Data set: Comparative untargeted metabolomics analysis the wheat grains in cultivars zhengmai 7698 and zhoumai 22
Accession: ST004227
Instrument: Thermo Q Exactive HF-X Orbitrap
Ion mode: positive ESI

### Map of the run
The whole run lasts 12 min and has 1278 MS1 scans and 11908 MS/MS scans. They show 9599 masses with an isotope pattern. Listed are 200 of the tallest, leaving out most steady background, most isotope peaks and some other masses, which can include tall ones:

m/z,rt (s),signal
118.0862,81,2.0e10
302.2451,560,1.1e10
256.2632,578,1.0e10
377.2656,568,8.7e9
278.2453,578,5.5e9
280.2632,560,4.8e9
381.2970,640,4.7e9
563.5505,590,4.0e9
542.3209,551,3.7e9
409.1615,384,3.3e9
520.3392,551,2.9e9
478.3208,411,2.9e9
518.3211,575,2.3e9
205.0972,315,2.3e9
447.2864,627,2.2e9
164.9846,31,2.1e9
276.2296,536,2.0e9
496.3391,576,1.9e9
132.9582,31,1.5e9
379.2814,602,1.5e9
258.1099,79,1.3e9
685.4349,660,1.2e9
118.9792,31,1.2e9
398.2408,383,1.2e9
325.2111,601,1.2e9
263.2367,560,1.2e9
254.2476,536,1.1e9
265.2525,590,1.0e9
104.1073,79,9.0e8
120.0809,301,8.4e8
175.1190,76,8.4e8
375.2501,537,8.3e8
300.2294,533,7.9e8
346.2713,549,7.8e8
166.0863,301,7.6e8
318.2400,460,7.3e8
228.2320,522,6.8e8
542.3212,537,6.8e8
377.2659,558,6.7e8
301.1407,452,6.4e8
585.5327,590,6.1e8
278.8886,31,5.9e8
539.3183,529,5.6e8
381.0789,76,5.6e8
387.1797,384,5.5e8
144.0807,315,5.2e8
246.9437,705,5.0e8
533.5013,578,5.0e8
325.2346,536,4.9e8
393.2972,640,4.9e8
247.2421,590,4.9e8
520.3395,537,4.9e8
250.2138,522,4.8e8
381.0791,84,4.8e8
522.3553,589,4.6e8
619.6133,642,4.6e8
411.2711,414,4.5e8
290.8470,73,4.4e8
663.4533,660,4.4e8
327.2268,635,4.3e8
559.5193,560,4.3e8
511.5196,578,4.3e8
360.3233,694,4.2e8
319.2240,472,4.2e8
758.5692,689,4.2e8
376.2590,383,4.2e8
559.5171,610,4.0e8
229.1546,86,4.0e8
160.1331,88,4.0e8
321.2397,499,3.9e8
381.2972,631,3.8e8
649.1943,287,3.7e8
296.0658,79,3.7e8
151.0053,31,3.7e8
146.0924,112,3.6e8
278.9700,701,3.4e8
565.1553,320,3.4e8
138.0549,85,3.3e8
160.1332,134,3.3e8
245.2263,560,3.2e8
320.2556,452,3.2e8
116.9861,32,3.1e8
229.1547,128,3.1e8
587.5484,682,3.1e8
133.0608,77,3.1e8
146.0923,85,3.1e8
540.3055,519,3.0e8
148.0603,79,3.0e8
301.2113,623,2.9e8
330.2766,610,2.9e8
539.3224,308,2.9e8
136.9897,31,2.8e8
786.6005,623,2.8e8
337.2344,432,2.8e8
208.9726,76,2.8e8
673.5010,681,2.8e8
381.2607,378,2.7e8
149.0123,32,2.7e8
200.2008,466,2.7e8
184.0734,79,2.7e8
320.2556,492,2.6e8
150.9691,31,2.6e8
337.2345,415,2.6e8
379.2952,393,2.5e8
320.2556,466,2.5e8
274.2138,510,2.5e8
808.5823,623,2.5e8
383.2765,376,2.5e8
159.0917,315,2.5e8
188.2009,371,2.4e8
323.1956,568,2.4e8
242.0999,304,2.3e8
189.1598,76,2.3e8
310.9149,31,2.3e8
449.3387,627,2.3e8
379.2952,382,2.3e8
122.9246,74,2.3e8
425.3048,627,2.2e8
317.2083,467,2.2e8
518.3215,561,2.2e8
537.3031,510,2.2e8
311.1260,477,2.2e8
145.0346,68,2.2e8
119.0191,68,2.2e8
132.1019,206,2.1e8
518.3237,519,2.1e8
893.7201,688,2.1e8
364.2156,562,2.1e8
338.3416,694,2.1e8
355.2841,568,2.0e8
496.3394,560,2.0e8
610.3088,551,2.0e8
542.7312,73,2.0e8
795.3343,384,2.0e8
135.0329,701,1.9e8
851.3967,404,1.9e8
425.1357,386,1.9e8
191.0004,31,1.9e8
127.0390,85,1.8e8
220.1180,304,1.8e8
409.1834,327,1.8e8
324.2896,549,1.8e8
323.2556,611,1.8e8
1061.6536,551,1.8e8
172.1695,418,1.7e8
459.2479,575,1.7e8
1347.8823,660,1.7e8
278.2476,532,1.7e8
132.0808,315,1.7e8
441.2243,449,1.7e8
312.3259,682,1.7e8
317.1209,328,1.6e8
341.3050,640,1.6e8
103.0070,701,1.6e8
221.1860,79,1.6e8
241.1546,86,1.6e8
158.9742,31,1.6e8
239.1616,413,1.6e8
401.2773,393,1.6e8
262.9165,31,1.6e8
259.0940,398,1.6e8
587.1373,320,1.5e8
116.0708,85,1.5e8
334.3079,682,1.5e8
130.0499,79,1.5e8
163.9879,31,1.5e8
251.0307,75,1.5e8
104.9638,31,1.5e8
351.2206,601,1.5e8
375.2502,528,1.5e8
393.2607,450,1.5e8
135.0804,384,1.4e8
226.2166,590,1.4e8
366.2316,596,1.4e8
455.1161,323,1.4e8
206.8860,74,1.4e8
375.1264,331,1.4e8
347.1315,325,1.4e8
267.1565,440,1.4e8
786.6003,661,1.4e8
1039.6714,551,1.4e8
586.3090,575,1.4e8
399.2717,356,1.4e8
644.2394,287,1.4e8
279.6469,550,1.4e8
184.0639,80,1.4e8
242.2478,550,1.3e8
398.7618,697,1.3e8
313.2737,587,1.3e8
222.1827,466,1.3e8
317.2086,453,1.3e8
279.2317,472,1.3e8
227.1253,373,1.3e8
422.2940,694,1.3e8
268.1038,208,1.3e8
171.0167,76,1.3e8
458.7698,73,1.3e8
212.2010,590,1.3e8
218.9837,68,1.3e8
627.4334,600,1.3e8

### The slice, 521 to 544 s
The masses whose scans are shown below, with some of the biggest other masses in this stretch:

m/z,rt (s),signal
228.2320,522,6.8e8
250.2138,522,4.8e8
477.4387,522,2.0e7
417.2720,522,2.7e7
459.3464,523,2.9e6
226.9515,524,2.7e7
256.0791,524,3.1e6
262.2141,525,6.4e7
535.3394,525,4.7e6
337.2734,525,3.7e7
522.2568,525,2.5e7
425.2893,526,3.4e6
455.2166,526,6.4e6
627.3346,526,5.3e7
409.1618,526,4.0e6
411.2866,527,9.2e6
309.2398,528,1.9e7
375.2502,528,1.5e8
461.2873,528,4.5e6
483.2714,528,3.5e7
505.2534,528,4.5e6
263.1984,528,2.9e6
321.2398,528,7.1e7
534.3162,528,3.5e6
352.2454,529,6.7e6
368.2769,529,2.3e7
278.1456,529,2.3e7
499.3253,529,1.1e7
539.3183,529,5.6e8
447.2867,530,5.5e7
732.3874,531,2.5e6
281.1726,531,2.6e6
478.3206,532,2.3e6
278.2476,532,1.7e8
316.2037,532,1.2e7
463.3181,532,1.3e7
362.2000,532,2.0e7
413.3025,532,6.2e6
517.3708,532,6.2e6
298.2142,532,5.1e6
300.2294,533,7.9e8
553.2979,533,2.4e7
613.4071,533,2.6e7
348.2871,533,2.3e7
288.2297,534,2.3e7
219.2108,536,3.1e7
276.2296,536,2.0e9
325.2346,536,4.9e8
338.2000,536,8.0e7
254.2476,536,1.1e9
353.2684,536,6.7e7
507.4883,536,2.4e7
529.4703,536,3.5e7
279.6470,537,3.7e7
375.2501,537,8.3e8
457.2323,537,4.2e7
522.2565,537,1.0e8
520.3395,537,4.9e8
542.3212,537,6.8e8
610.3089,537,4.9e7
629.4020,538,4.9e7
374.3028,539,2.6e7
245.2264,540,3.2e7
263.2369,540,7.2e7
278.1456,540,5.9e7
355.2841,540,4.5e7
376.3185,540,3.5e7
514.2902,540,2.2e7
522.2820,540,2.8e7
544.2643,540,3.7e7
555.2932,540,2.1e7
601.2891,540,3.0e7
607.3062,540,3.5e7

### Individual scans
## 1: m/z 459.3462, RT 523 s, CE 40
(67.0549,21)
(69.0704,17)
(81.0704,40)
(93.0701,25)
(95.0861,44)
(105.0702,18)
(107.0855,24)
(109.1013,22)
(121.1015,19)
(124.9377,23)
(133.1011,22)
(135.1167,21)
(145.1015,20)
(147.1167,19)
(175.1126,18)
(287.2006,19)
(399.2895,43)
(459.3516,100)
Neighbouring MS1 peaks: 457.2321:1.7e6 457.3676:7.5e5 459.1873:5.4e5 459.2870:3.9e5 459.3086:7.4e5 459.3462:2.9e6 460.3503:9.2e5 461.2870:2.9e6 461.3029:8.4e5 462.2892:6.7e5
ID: Likely formula C29H46O4 ([M+H]+, ion C29H47O4+). Confidence 0.73. Likely class: Steroids and steroid derivatives.
Fragment ions:
- 67.0549 C5H7+
- 69.0704 C5H9+
- 81.0704 C6H9+
- 93.0701 C7H9+
- 95.0861 C7H11+
- 105.0702 C8H9+
- 107.0855 C8H11+
- 109.1013 C8H13+
- 121.1015 C9H13+
- 133.1011 C10H13+
- 135.1167 C10H15+
- 145.1015 C11H13+
- 147.1167 C11H15+
- 175.1126 C12H15O+
- 287.2006 C19H27O2+
- 399.2895 C26H39O3+ loss of C3H8O
- 459.3516 C29H47O4+ precursor

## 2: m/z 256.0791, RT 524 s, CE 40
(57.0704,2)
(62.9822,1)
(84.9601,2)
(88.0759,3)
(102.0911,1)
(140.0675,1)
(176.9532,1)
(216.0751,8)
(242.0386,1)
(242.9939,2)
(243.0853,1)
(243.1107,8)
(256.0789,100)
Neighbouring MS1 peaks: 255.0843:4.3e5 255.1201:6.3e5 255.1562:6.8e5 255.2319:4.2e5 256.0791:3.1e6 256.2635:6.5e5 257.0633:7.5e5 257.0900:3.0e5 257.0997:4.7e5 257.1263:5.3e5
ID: Fragments with one fitting formula: 88.0759 C4H10NO+, 57.0704 C4H9+.

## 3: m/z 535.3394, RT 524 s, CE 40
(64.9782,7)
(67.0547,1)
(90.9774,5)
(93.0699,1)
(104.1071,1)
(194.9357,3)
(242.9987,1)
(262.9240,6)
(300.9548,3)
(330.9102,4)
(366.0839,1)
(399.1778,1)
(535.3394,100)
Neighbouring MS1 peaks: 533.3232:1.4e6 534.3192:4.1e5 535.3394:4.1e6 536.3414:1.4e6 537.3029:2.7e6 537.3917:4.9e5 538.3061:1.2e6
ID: Fragments with one fitting formula: 104.1071 C5H14NO+, 93.0699 C7H9+, 67.0547 C5H7+. Possible markers: 104.1071 (choline).

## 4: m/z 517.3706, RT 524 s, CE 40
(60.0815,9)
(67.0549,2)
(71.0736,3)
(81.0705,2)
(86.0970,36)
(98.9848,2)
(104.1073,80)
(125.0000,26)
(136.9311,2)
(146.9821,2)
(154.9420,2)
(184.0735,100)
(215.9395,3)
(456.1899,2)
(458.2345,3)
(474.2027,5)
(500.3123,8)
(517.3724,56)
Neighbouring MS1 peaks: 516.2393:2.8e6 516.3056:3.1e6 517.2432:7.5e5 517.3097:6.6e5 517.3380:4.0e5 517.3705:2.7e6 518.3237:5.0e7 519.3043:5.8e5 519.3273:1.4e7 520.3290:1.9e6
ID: Fragments with one fitting formula: 104.1073 C5H14NO+, 86.0970 C5H12N+, 60.0815 C3H10N+. Possible markers: 104.1073 (choline).

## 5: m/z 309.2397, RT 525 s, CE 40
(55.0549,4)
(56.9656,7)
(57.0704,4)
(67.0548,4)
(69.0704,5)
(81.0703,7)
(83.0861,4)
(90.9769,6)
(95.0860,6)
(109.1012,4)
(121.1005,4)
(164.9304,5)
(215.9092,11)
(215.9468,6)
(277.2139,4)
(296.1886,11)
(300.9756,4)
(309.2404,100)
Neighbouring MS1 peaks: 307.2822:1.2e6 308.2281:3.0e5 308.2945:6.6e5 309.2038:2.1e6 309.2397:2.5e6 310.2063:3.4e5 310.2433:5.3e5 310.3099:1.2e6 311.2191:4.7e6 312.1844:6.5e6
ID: Losses from the precursor: CH4O to 277.2139. Fragments with one fitting formula: 109.1012 C8H13+, 95.0860 C7H11+, 83.0861 C6H11+, 81.0703 C6H9+, 69.0704 C5H9+, 67.0548 C5H7+, 57.0704 C4H9+, 55.0549 C4H7+.

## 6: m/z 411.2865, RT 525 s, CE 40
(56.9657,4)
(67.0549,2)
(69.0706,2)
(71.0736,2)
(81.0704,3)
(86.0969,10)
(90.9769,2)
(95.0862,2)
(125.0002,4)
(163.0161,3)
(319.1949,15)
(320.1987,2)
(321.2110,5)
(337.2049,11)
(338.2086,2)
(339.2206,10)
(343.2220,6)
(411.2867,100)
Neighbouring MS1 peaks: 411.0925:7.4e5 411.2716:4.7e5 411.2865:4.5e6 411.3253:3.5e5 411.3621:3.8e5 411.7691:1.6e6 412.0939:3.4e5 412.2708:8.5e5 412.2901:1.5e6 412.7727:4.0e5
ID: Fragments with one fitting formula: 95.0862 C7H11+, 86.0969 C5H12N+, 81.0704 C6H9+, 69.0706 C5H9+, 67.0549 C5H7+.

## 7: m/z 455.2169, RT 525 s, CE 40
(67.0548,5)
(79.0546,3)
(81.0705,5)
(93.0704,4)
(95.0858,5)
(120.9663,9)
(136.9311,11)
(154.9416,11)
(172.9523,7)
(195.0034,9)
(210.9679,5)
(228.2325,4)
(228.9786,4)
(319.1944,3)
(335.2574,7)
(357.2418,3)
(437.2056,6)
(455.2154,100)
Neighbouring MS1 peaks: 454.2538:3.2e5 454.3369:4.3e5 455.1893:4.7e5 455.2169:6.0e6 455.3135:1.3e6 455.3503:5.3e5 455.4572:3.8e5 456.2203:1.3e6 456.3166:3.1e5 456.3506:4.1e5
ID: Losses from the precursor: H3PO4 to 357.2418. Fragments with one fitting formula: 95.0858 C7H11+, 93.0704 C7H9+, 81.0705 C6H9+, 79.0546 C6H7+, 67.0548 C5H7+.

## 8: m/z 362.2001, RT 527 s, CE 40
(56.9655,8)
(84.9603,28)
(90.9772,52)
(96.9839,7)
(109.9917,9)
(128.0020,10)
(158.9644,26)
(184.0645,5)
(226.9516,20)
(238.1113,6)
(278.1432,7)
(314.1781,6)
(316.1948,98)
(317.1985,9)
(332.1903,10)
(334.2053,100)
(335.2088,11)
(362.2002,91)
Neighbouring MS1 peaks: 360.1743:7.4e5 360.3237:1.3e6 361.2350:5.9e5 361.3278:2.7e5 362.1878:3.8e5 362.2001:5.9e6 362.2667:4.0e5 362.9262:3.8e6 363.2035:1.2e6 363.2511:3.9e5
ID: Reads as calcium adduct ion (CaC16H35N2O2Cl+). Confidence 0.57.

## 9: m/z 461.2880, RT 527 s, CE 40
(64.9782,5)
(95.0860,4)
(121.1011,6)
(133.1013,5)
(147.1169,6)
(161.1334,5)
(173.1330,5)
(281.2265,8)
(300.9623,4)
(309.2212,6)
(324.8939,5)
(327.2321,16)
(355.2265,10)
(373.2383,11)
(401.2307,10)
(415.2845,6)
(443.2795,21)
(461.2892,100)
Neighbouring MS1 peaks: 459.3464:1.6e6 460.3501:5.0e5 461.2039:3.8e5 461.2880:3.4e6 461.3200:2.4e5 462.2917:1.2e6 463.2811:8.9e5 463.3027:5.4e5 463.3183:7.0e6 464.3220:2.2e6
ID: Losses from the precursor: H2O to 443.2795, CH2O2 to 415.2845, C6H12O6 to 281.2265. Fragments with one fitting formula: 173.1330 C13H17+, 161.1334 C12H17+, 147.1169 C11H15+, 133.1013 C10H13+, 121.1011 C9H13+, 95.0860 C7H11+.

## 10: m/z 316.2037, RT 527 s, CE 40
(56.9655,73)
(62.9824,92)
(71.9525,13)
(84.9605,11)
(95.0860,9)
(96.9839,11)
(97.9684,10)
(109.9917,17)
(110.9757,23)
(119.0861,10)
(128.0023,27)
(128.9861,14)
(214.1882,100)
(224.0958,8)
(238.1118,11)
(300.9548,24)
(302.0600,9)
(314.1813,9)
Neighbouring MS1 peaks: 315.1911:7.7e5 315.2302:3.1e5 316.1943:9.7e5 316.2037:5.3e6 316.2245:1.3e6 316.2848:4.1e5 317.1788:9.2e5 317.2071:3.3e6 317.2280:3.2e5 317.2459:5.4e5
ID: Fragments with one fitting formula: 119.0861 C9H11+, 95.0860 C7H11+.

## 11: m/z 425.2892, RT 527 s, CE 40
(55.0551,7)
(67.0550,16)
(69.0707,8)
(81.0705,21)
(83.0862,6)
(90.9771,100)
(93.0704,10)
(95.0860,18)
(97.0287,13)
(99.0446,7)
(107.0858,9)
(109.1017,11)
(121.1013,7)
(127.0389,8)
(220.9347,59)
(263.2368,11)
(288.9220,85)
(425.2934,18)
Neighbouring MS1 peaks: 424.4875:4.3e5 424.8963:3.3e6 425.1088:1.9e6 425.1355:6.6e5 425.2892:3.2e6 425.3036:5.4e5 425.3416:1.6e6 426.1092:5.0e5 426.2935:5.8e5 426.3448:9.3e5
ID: Ion formula probably C24H41O6+. This spectrum alone may not be enough to confirm it. Much of the strong signal is not assigned to this ion. The spectrum may be mixed.

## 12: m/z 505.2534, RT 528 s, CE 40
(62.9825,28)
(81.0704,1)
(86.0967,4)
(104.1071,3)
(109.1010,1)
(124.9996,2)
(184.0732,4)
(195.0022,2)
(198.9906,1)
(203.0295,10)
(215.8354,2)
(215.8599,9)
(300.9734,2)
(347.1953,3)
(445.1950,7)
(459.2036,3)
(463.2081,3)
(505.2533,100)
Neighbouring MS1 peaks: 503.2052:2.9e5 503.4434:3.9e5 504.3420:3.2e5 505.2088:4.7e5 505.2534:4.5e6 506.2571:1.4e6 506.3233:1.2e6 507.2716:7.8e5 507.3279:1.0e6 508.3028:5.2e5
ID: Fragments with one fitting formula: 104.1071 C5H14NO+, 86.0967 C5H12N+.

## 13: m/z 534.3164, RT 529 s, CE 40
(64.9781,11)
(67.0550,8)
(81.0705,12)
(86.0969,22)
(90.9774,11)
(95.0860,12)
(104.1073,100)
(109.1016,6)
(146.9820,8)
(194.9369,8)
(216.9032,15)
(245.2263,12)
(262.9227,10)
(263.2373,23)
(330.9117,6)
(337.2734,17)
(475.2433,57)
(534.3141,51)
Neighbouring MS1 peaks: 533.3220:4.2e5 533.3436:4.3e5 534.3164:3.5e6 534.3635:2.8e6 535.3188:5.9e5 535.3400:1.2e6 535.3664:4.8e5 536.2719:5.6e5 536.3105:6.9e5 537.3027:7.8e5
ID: Losses from the precursor: C3H9N to 475.2433. Fragments with one fitting formula: 109.1016 C8H13+, 104.1073 C5H14NO+, 95.0860 C7H11+, 86.0969 C5H12N+, 81.0705 C6H9+, 67.0550 C5H7+. Possible markers: 104.1073 (choline), 86.0969 (leucine or isoleucine immonium). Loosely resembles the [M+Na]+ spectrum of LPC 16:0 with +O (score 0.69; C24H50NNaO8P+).

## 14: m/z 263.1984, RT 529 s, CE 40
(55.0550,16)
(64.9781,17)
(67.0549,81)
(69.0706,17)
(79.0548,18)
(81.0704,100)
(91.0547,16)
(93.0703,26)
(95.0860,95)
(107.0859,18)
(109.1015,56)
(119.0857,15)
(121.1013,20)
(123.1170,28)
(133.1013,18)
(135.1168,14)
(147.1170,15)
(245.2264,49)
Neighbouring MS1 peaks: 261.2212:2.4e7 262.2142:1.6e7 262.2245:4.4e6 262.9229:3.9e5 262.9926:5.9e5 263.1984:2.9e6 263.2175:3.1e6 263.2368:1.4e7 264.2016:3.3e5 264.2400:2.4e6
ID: Fragments with one fitting formula: 123.1170 C9H15+, 109.1015 C8H13+, 95.0860 C7H11+, 81.0704 C6H9+, 69.0706 C5H9+, 67.0549 C5H7+. The spectrum may be mixed.

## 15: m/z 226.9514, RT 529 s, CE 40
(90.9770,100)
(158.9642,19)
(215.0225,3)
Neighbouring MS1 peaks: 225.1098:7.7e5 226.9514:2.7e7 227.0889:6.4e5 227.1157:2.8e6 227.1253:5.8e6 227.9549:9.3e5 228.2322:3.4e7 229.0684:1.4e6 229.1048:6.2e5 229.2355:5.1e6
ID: Reads as salt cluster ion. This scan alone may not settle the call. Confidence 0.95.

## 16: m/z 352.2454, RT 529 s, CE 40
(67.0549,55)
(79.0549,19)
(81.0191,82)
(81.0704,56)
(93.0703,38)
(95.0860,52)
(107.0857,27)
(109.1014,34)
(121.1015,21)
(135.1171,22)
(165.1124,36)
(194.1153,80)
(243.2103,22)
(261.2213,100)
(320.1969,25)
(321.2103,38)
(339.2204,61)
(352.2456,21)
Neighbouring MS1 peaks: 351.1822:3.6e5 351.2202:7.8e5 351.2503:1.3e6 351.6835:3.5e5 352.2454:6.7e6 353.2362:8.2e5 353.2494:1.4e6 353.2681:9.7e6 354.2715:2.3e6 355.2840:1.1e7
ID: Fragments with one fitting formula: 135.1171 C10H15+, 121.1015 C9H13+, 109.1014 C8H13+, 107.0857 C8H11+, 95.0860 C7H11+, 93.0703 C7H9+, 81.0704 C6H9+, 79.0549 C6H7+, 67.0549 C5H7+.

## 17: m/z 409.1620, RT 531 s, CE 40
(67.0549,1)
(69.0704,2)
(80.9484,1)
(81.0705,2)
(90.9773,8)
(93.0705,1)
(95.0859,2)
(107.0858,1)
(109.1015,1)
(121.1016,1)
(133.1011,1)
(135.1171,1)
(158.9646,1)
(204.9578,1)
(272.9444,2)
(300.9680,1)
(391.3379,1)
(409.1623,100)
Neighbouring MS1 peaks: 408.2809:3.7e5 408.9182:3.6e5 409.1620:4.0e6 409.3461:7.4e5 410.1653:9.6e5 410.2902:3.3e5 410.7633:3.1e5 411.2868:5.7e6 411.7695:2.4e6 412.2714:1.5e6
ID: Fragments with one fitting formula: 135.1171 C10H15+, 133.1011 C10H13+, 121.1016 C9H13+, 109.1015 C8H13+, 107.0858 C8H11+, 95.0859 C7H11+, 93.0705 C7H9+, 81.0705 C6H9+, 69.0704 C5H9+, 67.0549 C5H7+.

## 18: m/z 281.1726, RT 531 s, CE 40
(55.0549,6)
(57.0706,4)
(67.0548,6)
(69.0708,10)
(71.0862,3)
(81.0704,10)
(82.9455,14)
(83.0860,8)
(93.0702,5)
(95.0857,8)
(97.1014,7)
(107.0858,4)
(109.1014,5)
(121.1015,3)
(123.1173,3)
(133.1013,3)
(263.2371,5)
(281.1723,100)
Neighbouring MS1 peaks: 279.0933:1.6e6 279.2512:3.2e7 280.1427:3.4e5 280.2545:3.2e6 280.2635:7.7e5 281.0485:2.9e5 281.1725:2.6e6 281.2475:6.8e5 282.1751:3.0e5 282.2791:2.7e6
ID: Likely formula C14H26O4 ([M+Na]+, ion C14H26NaO4+). Confidence 0.73.
Fragment ions:
- 55.0549 C4H7+
- 57.0706 C4H9+
- 67.0548 C5H7+
- 69.0708 C5H9+
- 71.0862 C5H11+
- 81.0704 C6H9+
- 83.0860 C6H11+
- 93.0702 C7H9+
- 95.0857 C7H11+
- 97.1014 C7H13+
- 107.0858 C8H11+
- 109.1014 C8H13+
- 121.1015 C9H13+
- 123.1173 C9H15+
- 133.1013 C10H13+
- 281.1723 C14H26NaO4+ precursor

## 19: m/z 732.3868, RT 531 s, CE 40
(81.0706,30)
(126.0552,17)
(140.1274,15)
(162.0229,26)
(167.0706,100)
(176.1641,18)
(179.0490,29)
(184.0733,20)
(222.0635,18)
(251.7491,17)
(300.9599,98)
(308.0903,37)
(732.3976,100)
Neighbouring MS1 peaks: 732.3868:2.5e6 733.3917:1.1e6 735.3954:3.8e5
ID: Fragments with one fitting formula: 126.0552 C6H8NO2+, 81.0706 C6H9+.

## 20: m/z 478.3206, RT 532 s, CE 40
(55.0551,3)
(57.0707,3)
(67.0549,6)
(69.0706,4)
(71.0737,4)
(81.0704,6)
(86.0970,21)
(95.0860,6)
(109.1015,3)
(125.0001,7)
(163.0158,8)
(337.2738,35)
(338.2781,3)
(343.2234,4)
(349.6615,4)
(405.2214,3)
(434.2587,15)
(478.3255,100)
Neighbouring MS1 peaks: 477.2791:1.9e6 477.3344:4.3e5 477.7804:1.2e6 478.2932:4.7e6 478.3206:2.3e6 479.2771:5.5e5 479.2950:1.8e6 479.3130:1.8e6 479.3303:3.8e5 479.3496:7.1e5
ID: Fragments with one fitting formula: 109.1015 C8H13+, 95.0860 C7H11+, 86.0970 C5H12N+, 81.0704 C6H9+, 69.0706 C5H9+, 67.0549 C5H7+. The spectrum may be mixed.

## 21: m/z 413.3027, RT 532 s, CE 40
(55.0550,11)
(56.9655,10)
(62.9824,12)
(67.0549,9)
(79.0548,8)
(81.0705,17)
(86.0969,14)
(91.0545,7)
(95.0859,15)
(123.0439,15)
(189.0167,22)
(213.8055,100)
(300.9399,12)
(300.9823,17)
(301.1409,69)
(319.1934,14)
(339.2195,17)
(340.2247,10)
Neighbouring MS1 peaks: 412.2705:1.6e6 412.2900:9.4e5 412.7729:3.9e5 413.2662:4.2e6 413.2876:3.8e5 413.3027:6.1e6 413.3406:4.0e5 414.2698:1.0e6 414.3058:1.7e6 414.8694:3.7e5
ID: Fragments with one fitting formula: 95.0859 C7H11+, 91.0545 C7H7+, 86.0969 C5H12N+, 81.0705 C6H9+, 79.0548 C6H7+, 67.0549 C5H7+.

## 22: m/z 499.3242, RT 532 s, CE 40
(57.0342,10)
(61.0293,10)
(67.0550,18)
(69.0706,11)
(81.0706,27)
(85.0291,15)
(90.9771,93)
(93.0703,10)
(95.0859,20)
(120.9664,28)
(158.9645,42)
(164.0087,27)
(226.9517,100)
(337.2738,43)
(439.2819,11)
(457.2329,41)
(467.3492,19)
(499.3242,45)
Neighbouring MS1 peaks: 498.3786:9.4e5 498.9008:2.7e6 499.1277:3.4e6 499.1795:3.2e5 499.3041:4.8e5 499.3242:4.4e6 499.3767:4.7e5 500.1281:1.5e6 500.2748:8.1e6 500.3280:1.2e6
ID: Fragments with one fitting formula: 95.0859 C7H11+, 93.0703 C7H9+, 85.0291 C4H5O2+, 81.0706 C6H9+, 69.0706 C5H9+, 67.0550 C5H7+, 57.0342 C3H5O+. The spectrum may be mixed.

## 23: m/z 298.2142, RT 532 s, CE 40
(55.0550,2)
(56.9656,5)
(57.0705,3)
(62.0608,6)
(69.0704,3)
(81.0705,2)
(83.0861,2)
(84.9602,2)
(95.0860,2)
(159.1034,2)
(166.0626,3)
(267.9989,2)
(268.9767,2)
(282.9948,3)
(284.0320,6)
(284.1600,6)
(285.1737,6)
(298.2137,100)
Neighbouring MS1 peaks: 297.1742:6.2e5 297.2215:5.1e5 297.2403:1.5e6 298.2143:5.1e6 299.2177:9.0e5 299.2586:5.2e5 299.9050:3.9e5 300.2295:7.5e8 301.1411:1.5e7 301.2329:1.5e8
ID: The ion is C18H29NNaO+. This ion alone may not settle the call.

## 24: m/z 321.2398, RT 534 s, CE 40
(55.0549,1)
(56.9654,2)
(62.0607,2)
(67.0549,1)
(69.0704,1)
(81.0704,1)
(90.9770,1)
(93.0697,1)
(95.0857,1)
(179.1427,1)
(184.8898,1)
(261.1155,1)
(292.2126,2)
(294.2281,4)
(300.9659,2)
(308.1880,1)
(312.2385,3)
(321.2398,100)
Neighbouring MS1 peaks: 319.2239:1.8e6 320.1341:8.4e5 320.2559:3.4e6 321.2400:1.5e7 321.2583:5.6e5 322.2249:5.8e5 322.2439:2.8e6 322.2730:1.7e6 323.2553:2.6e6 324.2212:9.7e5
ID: Ion formula probably C18H34NaO3+. This spectrum alone may not be enough to confirm it.

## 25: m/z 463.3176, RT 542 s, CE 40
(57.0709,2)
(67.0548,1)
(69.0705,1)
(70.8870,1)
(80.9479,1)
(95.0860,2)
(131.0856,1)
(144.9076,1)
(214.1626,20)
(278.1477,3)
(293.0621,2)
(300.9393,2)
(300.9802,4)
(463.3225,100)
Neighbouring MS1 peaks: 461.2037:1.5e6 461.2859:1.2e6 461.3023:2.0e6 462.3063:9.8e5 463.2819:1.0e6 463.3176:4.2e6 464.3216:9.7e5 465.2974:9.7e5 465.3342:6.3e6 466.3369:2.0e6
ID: Fragments with one fitting formula: 131.0856 C10H11+, 95.0860 C7H11+, 69.0705 C5H9+, 67.0548 C5H7+.

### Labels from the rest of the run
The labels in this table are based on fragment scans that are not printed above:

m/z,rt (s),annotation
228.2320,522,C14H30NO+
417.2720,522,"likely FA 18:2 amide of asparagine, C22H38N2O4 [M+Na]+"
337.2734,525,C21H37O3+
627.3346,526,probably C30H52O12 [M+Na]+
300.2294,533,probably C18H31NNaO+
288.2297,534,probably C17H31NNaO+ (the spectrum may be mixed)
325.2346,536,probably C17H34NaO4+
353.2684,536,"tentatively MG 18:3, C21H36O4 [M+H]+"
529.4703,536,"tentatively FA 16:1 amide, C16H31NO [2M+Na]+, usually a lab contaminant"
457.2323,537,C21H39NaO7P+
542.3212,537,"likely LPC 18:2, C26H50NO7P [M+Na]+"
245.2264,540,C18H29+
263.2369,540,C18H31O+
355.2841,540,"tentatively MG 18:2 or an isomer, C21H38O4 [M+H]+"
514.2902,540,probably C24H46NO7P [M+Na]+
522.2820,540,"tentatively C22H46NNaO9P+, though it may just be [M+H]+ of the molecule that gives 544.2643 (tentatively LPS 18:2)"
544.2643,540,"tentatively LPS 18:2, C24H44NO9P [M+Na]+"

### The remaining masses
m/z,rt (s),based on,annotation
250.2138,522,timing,probably [M+Na]+ of the molecule that gives 228.2320 (C14H29NO)
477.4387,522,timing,probably [2M+Na]+ of the molecule that gives 228.2320 (C14H29NO)
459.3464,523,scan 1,probably C29H46O4 [M+H]+
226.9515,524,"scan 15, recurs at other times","probably a salt cluster ion (perhaps background, or a peak's tail)"
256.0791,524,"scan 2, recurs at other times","unknown (perhaps background, or a peak's tail)"
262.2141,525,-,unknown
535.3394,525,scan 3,unknown
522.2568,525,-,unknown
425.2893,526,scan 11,tentatively C24H41O6+ (the spectrum may be mixed)
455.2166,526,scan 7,unknown
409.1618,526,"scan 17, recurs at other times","unknown (perhaps background, or a peak's tail)"
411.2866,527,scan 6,unknown
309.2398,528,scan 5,unknown
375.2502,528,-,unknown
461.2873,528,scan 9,unknown
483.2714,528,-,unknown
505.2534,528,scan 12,unknown
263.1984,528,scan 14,unknown
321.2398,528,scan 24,tentatively C18H34NaO3+
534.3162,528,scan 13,unknown
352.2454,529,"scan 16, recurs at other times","unknown (perhaps background, or a peak's tail)"
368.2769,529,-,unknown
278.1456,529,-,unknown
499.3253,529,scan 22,unknown
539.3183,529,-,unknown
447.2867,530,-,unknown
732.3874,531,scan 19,unknown
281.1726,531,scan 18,probably C14H26O4 [M+Na]+
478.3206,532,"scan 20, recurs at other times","unknown (perhaps background, or a peak's tail)"
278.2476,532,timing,probably [M+H]+ of the molecule that gives 300.2294 (C18H31NO)
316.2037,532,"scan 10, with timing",probably [M+K]+ of the molecule that gives 300.2294 (C18H31NO)
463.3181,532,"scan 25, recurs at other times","unknown (perhaps background, or a peak's tail)"
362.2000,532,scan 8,probably a calcium adduct ion
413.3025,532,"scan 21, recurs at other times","unknown (perhaps background, or a peak's tail)"
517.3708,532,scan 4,unknown
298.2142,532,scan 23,probably C18H29NNaO+
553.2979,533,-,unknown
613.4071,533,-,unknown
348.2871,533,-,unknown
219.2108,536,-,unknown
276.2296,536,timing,"probably [M+Na]+ of the molecule that gives 529.4703 (tentatively FA 16:1 amide), usually a lab contaminant"
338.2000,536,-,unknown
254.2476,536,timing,"probably [M+H]+ of the molecule that gives 529.4703 (tentatively FA 16:1 amide), usually a lab contaminant"
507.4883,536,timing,"probably [2M+H]+ of the molecule that gives 529.4703 (tentatively FA 16:1 amide), usually a lab contaminant"
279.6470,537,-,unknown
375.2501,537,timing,probably [M+Na]+ of the molecule that gives 353.2684 (tentatively MG 18:3)
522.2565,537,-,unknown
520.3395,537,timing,probably [M+H]+ of the molecule that gives 542.3212 (likely LPC 18:2)
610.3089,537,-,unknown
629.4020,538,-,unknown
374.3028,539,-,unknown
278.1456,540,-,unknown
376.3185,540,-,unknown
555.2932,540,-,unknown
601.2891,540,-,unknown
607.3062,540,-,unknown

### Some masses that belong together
- At 522 s, 3 masses probably come from one molecule, C14H29NO: 228.2320 [M+H]+, 250.2138 [M+Na]+ and 477.4387 [2M+Na]+.
- At 533 s, 3 masses probably come from one molecule, C18H31NO: 300.2294 [M+Na]+, 278.2476 [M+H]+ and 316.2037 [M+K]+.
- At 536 s, 2 masses probably come from one molecule, tentatively MG 18:3 (C21H36O4): 353.2684 [M+H]+ and 375.2501 [M+Na]+.
- At 536 s, 4 masses probably come from one molecule, tentatively FA 16:1 amide (C16H31NO), usually a lab contaminant: 529.4703 [2M+Na]+, 254.2476 [M+H]+, 276.2296 [M+Na]+ and 507.4883 [2M+H]+.
- At 537 s, 2 masses probably come from one molecule, likely LPC 18:2 (C26H50NO7P): 542.3212 [M+Na]+ and 520.3395 [M+H]+.